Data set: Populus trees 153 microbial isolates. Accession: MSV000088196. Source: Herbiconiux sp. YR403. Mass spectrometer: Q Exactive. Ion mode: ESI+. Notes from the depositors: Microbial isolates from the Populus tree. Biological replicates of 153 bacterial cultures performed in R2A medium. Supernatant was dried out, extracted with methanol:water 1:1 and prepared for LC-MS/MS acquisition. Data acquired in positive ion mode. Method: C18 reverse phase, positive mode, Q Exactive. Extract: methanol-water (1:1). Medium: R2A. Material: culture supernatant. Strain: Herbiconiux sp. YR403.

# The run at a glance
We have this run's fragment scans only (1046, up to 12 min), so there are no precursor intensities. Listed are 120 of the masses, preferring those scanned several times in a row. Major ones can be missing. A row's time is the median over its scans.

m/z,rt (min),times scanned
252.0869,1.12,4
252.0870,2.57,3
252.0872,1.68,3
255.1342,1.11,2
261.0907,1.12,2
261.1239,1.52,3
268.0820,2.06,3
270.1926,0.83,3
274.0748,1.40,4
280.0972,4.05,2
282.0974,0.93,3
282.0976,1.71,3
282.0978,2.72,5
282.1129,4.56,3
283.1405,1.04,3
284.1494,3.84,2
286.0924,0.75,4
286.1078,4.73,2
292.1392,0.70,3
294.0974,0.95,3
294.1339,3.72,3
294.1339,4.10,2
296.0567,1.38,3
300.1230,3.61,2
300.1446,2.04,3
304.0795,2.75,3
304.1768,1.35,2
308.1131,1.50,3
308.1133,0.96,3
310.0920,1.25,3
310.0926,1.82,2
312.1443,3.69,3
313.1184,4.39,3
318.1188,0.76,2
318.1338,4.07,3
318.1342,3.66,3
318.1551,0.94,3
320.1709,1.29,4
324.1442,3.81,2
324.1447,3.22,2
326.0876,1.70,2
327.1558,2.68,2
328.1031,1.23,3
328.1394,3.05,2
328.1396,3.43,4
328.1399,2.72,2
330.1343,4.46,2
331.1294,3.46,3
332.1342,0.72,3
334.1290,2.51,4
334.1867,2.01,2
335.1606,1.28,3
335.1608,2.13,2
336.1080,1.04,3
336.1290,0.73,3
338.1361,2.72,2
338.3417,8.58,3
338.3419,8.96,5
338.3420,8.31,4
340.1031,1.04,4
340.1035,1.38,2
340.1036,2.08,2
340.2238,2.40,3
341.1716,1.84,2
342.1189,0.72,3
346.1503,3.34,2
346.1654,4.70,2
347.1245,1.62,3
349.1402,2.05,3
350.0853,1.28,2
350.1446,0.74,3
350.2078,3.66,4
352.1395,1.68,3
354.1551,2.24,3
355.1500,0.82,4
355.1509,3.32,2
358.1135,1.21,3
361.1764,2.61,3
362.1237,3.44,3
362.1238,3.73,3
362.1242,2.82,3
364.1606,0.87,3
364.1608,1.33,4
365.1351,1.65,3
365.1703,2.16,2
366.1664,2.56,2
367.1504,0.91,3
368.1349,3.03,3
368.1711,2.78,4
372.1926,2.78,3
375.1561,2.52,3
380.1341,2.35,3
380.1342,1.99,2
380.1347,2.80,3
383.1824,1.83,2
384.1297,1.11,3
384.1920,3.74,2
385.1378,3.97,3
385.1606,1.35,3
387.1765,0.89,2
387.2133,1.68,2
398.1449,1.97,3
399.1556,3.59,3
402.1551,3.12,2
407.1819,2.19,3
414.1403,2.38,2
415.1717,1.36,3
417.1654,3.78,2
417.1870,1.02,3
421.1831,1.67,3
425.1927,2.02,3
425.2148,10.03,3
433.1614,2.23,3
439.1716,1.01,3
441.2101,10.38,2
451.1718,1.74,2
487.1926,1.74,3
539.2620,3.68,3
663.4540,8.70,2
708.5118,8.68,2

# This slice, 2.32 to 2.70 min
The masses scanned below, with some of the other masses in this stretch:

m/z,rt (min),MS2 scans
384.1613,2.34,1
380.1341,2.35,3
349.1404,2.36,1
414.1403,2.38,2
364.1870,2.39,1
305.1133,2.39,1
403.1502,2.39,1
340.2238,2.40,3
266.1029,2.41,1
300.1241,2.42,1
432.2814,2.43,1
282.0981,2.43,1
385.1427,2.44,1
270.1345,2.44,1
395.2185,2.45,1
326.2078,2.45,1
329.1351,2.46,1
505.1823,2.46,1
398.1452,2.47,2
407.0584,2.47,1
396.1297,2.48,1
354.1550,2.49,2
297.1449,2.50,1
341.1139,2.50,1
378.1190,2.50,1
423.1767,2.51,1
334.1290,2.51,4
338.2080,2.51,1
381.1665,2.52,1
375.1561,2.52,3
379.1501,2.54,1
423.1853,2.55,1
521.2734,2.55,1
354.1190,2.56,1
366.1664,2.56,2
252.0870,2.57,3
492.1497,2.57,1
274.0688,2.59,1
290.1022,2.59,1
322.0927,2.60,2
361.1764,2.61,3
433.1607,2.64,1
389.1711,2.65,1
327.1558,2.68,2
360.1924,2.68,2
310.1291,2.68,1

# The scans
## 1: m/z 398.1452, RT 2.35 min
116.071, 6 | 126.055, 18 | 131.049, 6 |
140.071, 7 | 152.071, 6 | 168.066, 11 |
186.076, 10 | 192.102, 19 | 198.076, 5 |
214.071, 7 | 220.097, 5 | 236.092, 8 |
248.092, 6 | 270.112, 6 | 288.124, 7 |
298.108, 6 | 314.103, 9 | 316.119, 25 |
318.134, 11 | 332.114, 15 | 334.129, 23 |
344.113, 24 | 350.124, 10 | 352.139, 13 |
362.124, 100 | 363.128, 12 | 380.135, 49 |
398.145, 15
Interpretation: Ion C18H24NO9+, likely [M+H]+ of C18H23NO9; structure open.
Fragment ions:
116.071 C5H10NO2+
131.049 C9H7O+
140.071 C7H10NO2+
152.071 C8H10NO2+
168.066 C8H10NO3+
186.076 C8H12NO4+
192.102 C11H14NO2+
198.076 C9H12NO4+
214.071 C9H12NO5+
220.097 C12H14NO3+
236.092 C12H14NO4+
248.092 C13H14NO4+
270.112 C16H16NO3+
288.124 C16H18NO4+
298.108 C17H16NO4+
314.103 C17H16NO5+
316.119 C17H18NO5+
318.134 C17H20NO5+ (loss of CH4O4)
332.114 C17H18NO6+
334.129 C17H20NO6+ (loss of CH2O2 + H2O)
344.113 C18H18NO6+ (loss of 3 H2O)
350.124 C17H20NO7+ (loss of CH4O2)
352.139 C17H22NO7+ (loss of CH2O2)
362.124 C18H20NO7+ (loss of 2 H2O)
380.135 C18H22NO8+ (loss of H2O)
398.145 C18H24NO9+ precursor

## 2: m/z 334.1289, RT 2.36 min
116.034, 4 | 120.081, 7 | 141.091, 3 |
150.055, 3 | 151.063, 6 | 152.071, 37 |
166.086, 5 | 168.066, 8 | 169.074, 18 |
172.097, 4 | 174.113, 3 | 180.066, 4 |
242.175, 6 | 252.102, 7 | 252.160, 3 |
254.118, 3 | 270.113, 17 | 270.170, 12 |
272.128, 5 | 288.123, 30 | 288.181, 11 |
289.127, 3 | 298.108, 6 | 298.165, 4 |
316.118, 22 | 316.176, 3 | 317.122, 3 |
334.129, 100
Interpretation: Composition C17H20NO6+; not identified further.
Fragment ions:
116.034 C4H6NO3+
120.081 C8H10N+
141.091 C8H13O2+
150.055 C8H8NO2+
151.063 C8H9NO2+•
152.071 C8H10NO2+
166.086 C9H12NO2+
168.066 C8H10NO3+
169.074 C8H11NO3+•
172.097 C8H14NO3+
180.066 C9H10NO3+
252.102 C16H14NO2+
254.118 C16H16NO2+ (loss of CH4O4)
270.113 C16H16NO3+ (loss of CH2O2 + H2O)
272.128 C16H18NO3+ (loss of CH2O3)
288.123 C16H18NO4+ (loss of CH2O2)
298.108 C17H16NO4+ (loss of 2 H2O)
316.118 C17H18NO5+ (loss of H2O)
334.129 C17H20NO6+ precursor

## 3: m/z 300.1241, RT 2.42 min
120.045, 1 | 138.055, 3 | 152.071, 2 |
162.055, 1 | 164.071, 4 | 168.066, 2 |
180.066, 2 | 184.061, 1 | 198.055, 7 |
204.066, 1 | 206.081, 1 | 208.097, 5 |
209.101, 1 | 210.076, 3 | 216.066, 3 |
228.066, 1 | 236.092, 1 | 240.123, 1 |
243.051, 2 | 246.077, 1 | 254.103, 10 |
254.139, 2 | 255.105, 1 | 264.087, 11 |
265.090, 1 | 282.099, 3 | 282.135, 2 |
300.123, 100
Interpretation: Ion C17H18NO4+, likely [M+H]+ of C17H17NO4; structure open. A better scan would help confirm this.
Fragment ions:
120.045 C7H6NO+
138.055 C7H8NO2+
152.071 C8H10NO2+
162.055 C9H8NO2+
164.071 C9H10NO2+
168.066 C8H10NO3+
180.066 C9H10NO3+
184.061 C8H10NO4+
198.055 C12H8NO2+
204.066 C11H10NO3+ (loss of C6H8O)
206.081 C11H12NO3+ (loss of C6H6O)
208.097 C11H14NO3+ (loss of C6H4O)
210.076 C10H12NO4+ (loss of C7H6)
216.066 C12H10NO3+ (loss of C5H8O)
228.066 C13H10NO3+ (loss of C4H8O)
236.092 C12H14NO4+ (loss of C5H4)
246.077 C13H12NO4+ (loss of C4H6)
300.123 C17H18NO4+ precursor

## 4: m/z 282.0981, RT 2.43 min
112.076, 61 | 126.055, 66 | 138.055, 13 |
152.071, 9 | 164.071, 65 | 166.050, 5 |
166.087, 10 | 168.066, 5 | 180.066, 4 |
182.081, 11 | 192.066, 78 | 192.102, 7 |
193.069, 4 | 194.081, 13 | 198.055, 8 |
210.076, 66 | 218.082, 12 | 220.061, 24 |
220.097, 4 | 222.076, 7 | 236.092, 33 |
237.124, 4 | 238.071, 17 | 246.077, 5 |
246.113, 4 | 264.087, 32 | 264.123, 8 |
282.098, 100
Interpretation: Composition C13H16NO6+; not identified further.
Fragment ions:
112.076 C6H10NO+
138.055 C7H8NO2+
152.071 C8H10NO2+
164.071 C9H10NO2+
166.050 C8H8NO3+
166.087 C9H12NO2+
168.066 C8H10NO3+
180.066 C9H10NO3+
182.081 C9H12NO3+
192.066 C10H10NO3+ (loss of C3H6O3)
192.102 C11H14NO2+ (loss of C2H2O4)
194.081 C10H12NO3+ (loss of C3H4O3)
198.055 C12H8NO2+
210.076 C10H12NO4+ (loss of C3H4O2)
218.082 C12H12NO3+ (loss of CH2O2 + H2O)
220.061 C11H10NO4+ (loss of C2H6O2)
220.097 C12H14NO3+ (loss of CH2O3)
222.076 C11H12NO4+ (loss of C2H4O2)
236.092 C12H14NO4+ (loss of CH2O2)
238.071 C11H12NO5+ (loss of C2H4O)
246.077 C13H12NO4+ (loss of 2 H2O)
264.087 C13H14NO5+ (loss of H2O)
282.098 C13H16NO6+ precursor

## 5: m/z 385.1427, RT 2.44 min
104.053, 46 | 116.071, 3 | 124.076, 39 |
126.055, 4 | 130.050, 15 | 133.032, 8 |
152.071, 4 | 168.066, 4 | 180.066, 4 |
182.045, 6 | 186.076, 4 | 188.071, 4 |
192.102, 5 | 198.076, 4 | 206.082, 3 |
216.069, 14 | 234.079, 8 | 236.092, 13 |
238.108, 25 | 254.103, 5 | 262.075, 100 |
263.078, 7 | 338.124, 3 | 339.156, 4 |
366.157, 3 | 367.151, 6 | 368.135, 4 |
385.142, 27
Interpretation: Best ion formula, uncertain: C17H25N2O6S+.
Fragment ions:
104.053 C4H10NS+
124.076 C7H10NO+
130.050 C5H8NO3+
133.032 C5H9O2S+
152.071 C8H10NO2+
168.066 C8H10NO3+
182.045 C8H8NO4+
186.076 C8H12NO4+
188.071 C11H10NO2+
192.102 C11H14NO2+
216.069 C9H14NO3S+
236.092 C12H14NO4+
238.108 C12H16NO4+
254.103 C12H16NO5+
262.075 C10H16NO5S+
385.142 C17H25N2O6S+ precursor

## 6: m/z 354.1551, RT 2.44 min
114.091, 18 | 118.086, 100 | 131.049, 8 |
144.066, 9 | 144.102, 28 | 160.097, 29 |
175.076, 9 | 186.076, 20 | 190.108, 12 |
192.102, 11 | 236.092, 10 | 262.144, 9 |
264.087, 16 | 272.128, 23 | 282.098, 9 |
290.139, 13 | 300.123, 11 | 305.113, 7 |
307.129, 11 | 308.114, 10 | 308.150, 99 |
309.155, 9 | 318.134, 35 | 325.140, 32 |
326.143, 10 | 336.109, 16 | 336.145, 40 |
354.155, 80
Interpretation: Ion C17H24NO7+, likely [M+H]+ of C17H23NO7; structure open. Class: Carboxylic acids and derivatives.
Fragment ions:
114.091 C6H12NO+
118.086 C5H12NO2+
131.049 C9H7O+
144.066 C6H10NO3+
144.102 C7H14NO2+
160.097 C7H14NO3+
175.076 C11H11O2+
186.076 C8H12NO4+
190.108 C8H16NO4+
192.102 C11H14NO2+
236.092 C12H14NO4+
262.144 C15H20NO3+ (loss of C2H4O4)
264.087 C13H14NO5+ (loss of C4H10O2)
272.128 C16H18NO3+
282.098 C13H16NO6+ (loss of C4H8O)
290.139 C16H20NO4+ (loss of CH2O2 + H2O)
300.123 C17H18NO4+ (loss of 3 H2O)
308.114 C15H18NO6+ (loss of C2H6O)
308.150 C16H22NO5+ (loss of CH2O2)
318.134 C17H20NO5+ (loss of 2 H2O)
336.145 C17H22NO6+ (loss of H2O)
354.155 C17H24NO7+ precursor

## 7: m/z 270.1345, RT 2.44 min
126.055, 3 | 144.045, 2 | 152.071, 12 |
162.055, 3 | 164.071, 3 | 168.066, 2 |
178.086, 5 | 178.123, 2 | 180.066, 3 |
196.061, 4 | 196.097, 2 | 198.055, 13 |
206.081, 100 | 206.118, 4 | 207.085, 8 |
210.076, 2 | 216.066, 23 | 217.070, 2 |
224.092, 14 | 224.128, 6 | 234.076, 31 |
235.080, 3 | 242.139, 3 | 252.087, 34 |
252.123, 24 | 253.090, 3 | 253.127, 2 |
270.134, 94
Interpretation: Losses from the precursor: H2O to 252.123, C2H6O to 224.092. Low-mass fragments fit 152.071 C8H10NO2+. No confident formula. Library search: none.

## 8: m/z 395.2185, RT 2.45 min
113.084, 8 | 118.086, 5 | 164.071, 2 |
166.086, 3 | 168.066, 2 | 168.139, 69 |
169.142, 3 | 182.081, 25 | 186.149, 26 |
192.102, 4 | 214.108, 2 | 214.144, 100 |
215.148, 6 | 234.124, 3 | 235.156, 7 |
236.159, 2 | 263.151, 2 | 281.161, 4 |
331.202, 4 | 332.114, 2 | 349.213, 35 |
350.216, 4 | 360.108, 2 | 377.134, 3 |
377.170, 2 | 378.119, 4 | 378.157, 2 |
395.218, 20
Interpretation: Best ion formula, uncertain: C20H31N2O6+.
Fragment ions:
118.086 C5H12NO2+
168.139 C10H18NO+
182.081 C9H12NO3+
186.149 C10H20NO2+
214.144 C11H20NO3+
349.213 C19H29N2O4+ (loss of CH2O2)
395.218 C20H31N2O6+ precursor

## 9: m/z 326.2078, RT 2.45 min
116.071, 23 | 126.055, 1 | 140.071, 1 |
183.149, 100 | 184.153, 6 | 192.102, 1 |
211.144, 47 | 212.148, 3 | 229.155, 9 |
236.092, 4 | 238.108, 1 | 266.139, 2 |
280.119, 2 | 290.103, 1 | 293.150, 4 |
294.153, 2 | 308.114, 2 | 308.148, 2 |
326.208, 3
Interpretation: Ion C16H28N3O4+, likely [M+H]+ of C16H27N3O4; structure open.
Fragment ions:
116.071 C5H10NO2+
183.149 C10H19N2O+
211.144 C11H19N2O2+
229.155 C11H21N2O3+ (loss of C5H7NO)
326.208 C16H28N3O4+ precursor
Ranked candidates for C16H27N3O4 [M+H]+:
0.47 Pro-Ile-Pro, CCC(C)C(NC(=O)C1CCCN1)C(=O)N1CCCC1C(=O)O
0.14 Pro-Leu-Pro, CC(C)CC(NC(=O)C1CCCN1)C(=O)N1CCCC1C(=O)O
0.39 something else

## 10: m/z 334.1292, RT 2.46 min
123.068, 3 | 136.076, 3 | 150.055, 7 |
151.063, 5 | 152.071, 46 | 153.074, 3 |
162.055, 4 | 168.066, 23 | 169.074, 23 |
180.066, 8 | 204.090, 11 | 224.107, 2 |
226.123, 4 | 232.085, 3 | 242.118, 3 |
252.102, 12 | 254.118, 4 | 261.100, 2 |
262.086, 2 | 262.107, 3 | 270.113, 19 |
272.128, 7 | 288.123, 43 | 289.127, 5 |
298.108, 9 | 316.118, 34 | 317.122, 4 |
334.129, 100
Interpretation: Composition C17H20NO6+; not identified further.
Fragment ions:
136.076 C8H10NO+
150.055 C8H8NO2+
151.063 C8H9NO2+•
152.071 C8H10NO2+
162.055 C9H8NO2+
168.066 C8H10NO3+
169.074 C8H11NO3+•
180.066 C9H10NO3+
224.107 C15H14NO+
226.123 C15H16NO+
242.118 C15H16NO2+ (loss of C2H4O4)
252.102 C16H14NO2+
254.118 C16H16NO2+ (loss of CH4O4)
262.086 C17H12NO2+
262.107 C14H16NO4+ (loss of C3H4O2)
270.113 C16H16NO3+ (loss of CH2O2 + H2O)
272.128 C16H18NO3+ (loss of CH2O3)
288.123 C16H18NO4+ (loss of CH2O2)
298.108 C17H16NO4+ (loss of 2 H2O)
316.118 C17H18NO5+ (loss of H2O)
334.129 C17H20NO6+ precursor

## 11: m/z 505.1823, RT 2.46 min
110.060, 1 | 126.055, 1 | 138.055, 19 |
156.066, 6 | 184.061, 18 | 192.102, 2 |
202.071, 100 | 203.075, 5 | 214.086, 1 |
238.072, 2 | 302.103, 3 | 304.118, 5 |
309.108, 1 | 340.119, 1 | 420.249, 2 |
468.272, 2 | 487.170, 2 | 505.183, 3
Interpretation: Formula candidates: C24H29N2O10+, score 0.75; C25H33N2O5S2+, score 0.11. Under C24H29N2O10+: assigned ions: 304.118 C16H18NO5+, 202.071 C8H12NO5+, 184.061 C8H10NO4+, 156.066 C7H10NO3+, 138.055 C7H8NO2+. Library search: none.

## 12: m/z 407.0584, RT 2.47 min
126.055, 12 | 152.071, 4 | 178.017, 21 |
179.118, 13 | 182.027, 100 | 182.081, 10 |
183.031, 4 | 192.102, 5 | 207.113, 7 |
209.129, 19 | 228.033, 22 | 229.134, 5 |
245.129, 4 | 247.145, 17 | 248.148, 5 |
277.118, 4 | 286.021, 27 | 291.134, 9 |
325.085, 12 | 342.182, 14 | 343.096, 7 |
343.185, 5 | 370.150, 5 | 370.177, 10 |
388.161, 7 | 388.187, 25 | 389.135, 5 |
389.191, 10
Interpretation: Formula candidates: C14H19N2O8S2+, score 0.16. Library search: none.

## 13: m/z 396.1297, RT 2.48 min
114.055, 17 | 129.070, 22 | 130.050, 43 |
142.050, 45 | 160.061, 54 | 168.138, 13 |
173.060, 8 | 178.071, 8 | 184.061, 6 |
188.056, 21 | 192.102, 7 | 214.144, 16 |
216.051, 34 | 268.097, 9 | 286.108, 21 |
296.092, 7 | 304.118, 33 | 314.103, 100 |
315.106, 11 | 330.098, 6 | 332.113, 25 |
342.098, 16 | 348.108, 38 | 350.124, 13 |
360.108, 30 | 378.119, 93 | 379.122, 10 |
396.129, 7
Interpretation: Ion C18H22NO9+, likely [M+H]+ of C18H21NO9; structure open.
Fragment ions:
114.055 C5H8NO2+
129.070 C10H9+
130.050 C5H8NO3+
142.050 C6H8NO3+
160.061 C6H10NO4+
168.138 C10H18NO+
173.060 C11H9O2+
178.071 C6H12NO5+
184.061 C8H10NO4+
188.056 C7H10NO5+
192.102 C11H14NO2+
216.051 C8H10NO6+
268.097 C16H14NO3+
286.108 C16H16NO4+
296.092 C17H14NO4+
304.118 C16H18NO5+ (loss of C2H4O4)
314.103 C17H16NO5+
330.098 C17H16NO6+
332.113 C17H18NO6+ (loss of CH2O2 + H2O)
342.098 C18H16NO6+ (loss of 3 H2O)
348.108 C17H18NO7+ (loss of CH4O2)
350.124 C17H20NO7+ (loss of CH2O2)
360.108 C18H18NO7+ (loss of 2 H2O)
378.119 C18H20NO8+ (loss of H2O)
396.129 C18H22NO9+ precursor

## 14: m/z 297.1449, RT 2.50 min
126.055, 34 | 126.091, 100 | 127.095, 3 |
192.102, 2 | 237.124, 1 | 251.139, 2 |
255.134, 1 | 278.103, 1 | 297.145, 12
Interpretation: Best ion formula, uncertain: C14H21N2O5+.
Fragment ions:
126.091 C7H12NO+
297.145 C14H21N2O5+ precursor

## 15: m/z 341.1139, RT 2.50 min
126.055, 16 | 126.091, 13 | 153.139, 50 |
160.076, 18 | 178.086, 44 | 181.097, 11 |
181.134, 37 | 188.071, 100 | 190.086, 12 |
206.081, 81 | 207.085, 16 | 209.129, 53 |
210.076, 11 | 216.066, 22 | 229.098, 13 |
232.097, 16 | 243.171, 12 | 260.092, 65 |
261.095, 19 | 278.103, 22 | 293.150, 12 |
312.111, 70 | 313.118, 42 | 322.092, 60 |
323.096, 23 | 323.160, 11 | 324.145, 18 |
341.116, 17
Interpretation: Losses from the precursor: CO to 313.118. Low-mass fragments fit 126.091 C7H12NO+. Formula candidates: C18H17N2O5+, score 0.11. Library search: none.

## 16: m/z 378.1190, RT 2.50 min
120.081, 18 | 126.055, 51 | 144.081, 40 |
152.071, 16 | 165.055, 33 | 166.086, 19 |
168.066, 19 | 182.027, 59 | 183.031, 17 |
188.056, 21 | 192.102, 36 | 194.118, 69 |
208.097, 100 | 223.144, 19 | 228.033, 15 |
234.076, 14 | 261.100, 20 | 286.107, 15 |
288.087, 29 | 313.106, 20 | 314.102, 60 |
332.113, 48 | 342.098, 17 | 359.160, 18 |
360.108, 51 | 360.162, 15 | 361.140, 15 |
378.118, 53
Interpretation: Best ion formula, uncertain: C18H20NO8+. Possibly formed in the source.
Fragment ions:
120.081 C8H10N+
144.081 C10H10N+
152.071 C8H10NO2+
165.055 C9H9O3+
166.086 C9H12NO2+
168.066 C8H10NO3+
188.056 C7H10NO5+
192.102 C11H14NO2+
194.118 C11H16NO2+
208.097 C11H14NO3+
234.076 C12H12NO4+
261.100 C14H15NO4+•
286.107 C16H16NO4+ (loss of C2H4O4)
288.087 C15H14NO5+ (loss of C3H6O3)
314.102 C17H16NO5+ (loss of CH2O2 + H2O)
332.113 C17H18NO6+ (loss of CH2O2)
342.098 C18H16NO6+ (loss of 2 H2O)
360.108 C18H18NO7+ (loss of H2O)
378.118 C18H20NO8+ precursor

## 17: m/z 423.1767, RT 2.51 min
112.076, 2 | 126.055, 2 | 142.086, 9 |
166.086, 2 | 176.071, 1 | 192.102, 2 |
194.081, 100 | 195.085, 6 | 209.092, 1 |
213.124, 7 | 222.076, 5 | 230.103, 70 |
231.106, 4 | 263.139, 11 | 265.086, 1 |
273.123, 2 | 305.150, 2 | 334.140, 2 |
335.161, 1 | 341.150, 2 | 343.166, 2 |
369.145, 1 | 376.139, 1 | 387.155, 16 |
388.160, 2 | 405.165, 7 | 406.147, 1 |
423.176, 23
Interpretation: Best ion formula, uncertain: C20H27N2O8+.
Fragment ions:
142.086 C7H12NO2+
194.081 C10H12NO3+
213.124 C10H17N2O3+
222.076 C11H12NO4+
230.103 C10H16NO5+
263.139 C14H19N2O3+
387.155 C20H23N2O6+ (loss of 2 H2O)
405.165 C20H25N2O7+ (loss of H2O)
423.176 C20H27N2O8+ precursor

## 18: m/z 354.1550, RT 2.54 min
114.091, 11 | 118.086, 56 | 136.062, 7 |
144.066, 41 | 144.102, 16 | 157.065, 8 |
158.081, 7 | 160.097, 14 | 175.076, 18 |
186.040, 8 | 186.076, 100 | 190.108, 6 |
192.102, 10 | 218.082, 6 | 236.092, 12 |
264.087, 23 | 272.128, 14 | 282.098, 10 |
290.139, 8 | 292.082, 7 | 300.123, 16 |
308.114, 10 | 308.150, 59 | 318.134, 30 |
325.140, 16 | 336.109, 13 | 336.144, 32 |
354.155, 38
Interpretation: Ion C17H24NO7+, likely [M+H]+ of C17H23NO7; structure open. Class: Carboxylic acids and derivatives.
Fragment ions:
114.091 C6H12NO+
118.086 C5H12NO2+
144.066 C6H10NO3+
144.102 C7H14NO2+
157.065 C11H9O+
158.081 C7H12NO3+
160.097 C7H14NO3+
175.076 C11H11O2+
186.040 C7H8NO5+
186.076 C8H12NO4+
190.108 C8H16NO4+
192.102 C11H14NO2+
218.082 C12H12NO3+
236.092 C12H14NO4+
264.087 C13H14NO5+ (loss of C4H10O2)
272.128 C16H18NO3+
282.098 C13H16NO6+ (loss of C4H8O)
290.139 C16H20NO4+ (loss of CH2O2 + H2O)
292.082 C14H14NO6+
300.123 C17H18NO4+ (loss of 3 H2O)
308.114 C15H18NO6+ (loss of C2H6O)
308.150 C16H22NO5+ (loss of CH2O2)
318.134 C17H20NO5+ (loss of 2 H2O)
336.144 C17H22NO6+ (loss of H2O)
354.155 C17H24NO7+ precursor

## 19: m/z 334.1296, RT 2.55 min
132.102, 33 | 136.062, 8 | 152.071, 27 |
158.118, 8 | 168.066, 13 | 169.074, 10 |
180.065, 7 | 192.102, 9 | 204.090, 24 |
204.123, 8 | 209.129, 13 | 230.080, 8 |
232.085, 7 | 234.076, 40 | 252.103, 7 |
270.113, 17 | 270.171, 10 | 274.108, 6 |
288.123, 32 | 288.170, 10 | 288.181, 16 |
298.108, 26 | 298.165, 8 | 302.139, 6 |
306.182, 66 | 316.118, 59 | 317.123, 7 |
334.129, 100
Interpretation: Ion C17H20NO6+, likely [M+H]+ of C17H19NO6; structure open. A better scan would help confirm this.
Fragment ions:
132.102 C6H14NO2+
152.071 C8H10NO2+
168.066 C8H10NO3+
169.074 C8H11NO3+•
180.065 C9H10NO3+
192.102 C11H14NO2+
234.076 C12H12NO4+
252.103 C16H14NO2+
270.113 C16H16NO3+ (loss of CH2O2 + H2O)
274.108 C15H16NO4+ (loss of C2H4O2)
288.123 C16H18NO4+ (loss of CH2O2)
298.108 C17H16NO4+ (loss of 2 H2O)
316.118 C17H18NO5+ (loss of H2O)
334.129 C17H20NO6+ precursor

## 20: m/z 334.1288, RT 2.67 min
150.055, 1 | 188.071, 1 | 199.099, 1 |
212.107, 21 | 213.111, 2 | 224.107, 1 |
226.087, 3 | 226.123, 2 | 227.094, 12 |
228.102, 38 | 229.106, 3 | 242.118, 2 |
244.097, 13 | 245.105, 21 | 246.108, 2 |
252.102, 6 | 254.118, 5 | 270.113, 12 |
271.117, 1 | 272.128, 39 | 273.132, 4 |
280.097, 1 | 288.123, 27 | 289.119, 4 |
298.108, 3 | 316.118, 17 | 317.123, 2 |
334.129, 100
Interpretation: Composition C17H20NO6+; not identified further.
Fragment ions:
212.107 C14H14NO+
226.087 C14H12NO2+
226.123 C15H16NO+
227.094 C14H13NO2+•
228.102 C14H14NO2+
242.118 C15H16NO2+ (loss of C2H4O4)
244.097 C14H14NO3+ (loss of C3H6O3)
245.105 C14H15NO3+•
252.102 C16H14NO2+
254.118 C16H16NO2+ (loss of CH4O4)
270.113 C16H16NO3+ (loss of CH2O2 + H2O)
272.128 C16H18NO3+ (loss of CH2O3)
288.123 C16H18NO4+ (loss of CH2O2)
298.108 C17H16NO4+ (loss of 2 H2O)
316.118 C17H18NO5+ (loss of H2O)
334.129 C17H20NO6+ precursor

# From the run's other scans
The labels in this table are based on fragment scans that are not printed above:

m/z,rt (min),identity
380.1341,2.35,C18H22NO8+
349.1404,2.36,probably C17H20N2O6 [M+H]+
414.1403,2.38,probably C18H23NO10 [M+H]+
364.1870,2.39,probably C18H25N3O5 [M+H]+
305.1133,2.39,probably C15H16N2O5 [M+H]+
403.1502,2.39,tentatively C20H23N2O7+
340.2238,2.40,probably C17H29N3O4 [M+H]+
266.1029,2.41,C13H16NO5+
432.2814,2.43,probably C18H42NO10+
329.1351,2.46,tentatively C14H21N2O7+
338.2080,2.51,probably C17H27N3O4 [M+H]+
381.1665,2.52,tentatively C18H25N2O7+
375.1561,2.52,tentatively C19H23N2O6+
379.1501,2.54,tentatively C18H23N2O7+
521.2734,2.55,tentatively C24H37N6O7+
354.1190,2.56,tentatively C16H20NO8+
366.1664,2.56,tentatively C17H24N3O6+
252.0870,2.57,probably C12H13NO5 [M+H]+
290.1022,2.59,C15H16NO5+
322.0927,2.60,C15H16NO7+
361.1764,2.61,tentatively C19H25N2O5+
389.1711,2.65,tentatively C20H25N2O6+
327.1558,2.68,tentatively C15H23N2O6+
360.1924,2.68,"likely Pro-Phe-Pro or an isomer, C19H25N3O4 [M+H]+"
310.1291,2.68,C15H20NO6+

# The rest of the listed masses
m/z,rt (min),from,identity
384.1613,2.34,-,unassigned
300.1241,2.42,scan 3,probably C17H17NO4 [M+H]+
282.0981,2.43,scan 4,C13H16NO6+
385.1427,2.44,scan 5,tentatively C17H25N2O6S+
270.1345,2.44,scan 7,unassigned
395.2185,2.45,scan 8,tentatively C20H31N2O6+
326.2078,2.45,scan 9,probably C16H27N3O4 [M+H]+
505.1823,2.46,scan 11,unassigned
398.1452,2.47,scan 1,probably C18H23NO9 [M+H]+
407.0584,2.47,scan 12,unassigned
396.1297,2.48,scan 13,probably C18H21NO9 [M+H]+
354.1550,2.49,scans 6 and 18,probably C17H23NO7 [M+H]+
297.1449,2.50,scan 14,tentatively C14H21N2O5+
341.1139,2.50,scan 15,unassigned
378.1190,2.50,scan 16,tentatively C18H20NO8+
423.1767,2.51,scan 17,tentatively C20H27N2O8+
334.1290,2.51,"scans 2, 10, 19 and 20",probably C17H19NO6 [M+H]+
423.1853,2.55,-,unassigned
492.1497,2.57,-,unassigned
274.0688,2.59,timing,probably [M+Na]+ of the molecule that gives 252.0870 (C12H13NO5)
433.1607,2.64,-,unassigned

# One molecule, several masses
- At 2.57 min, 2 masses probably come from one molecule, C12H13NO5: 252.0870 [M+H]+ and 274.0688 [M+Na]+.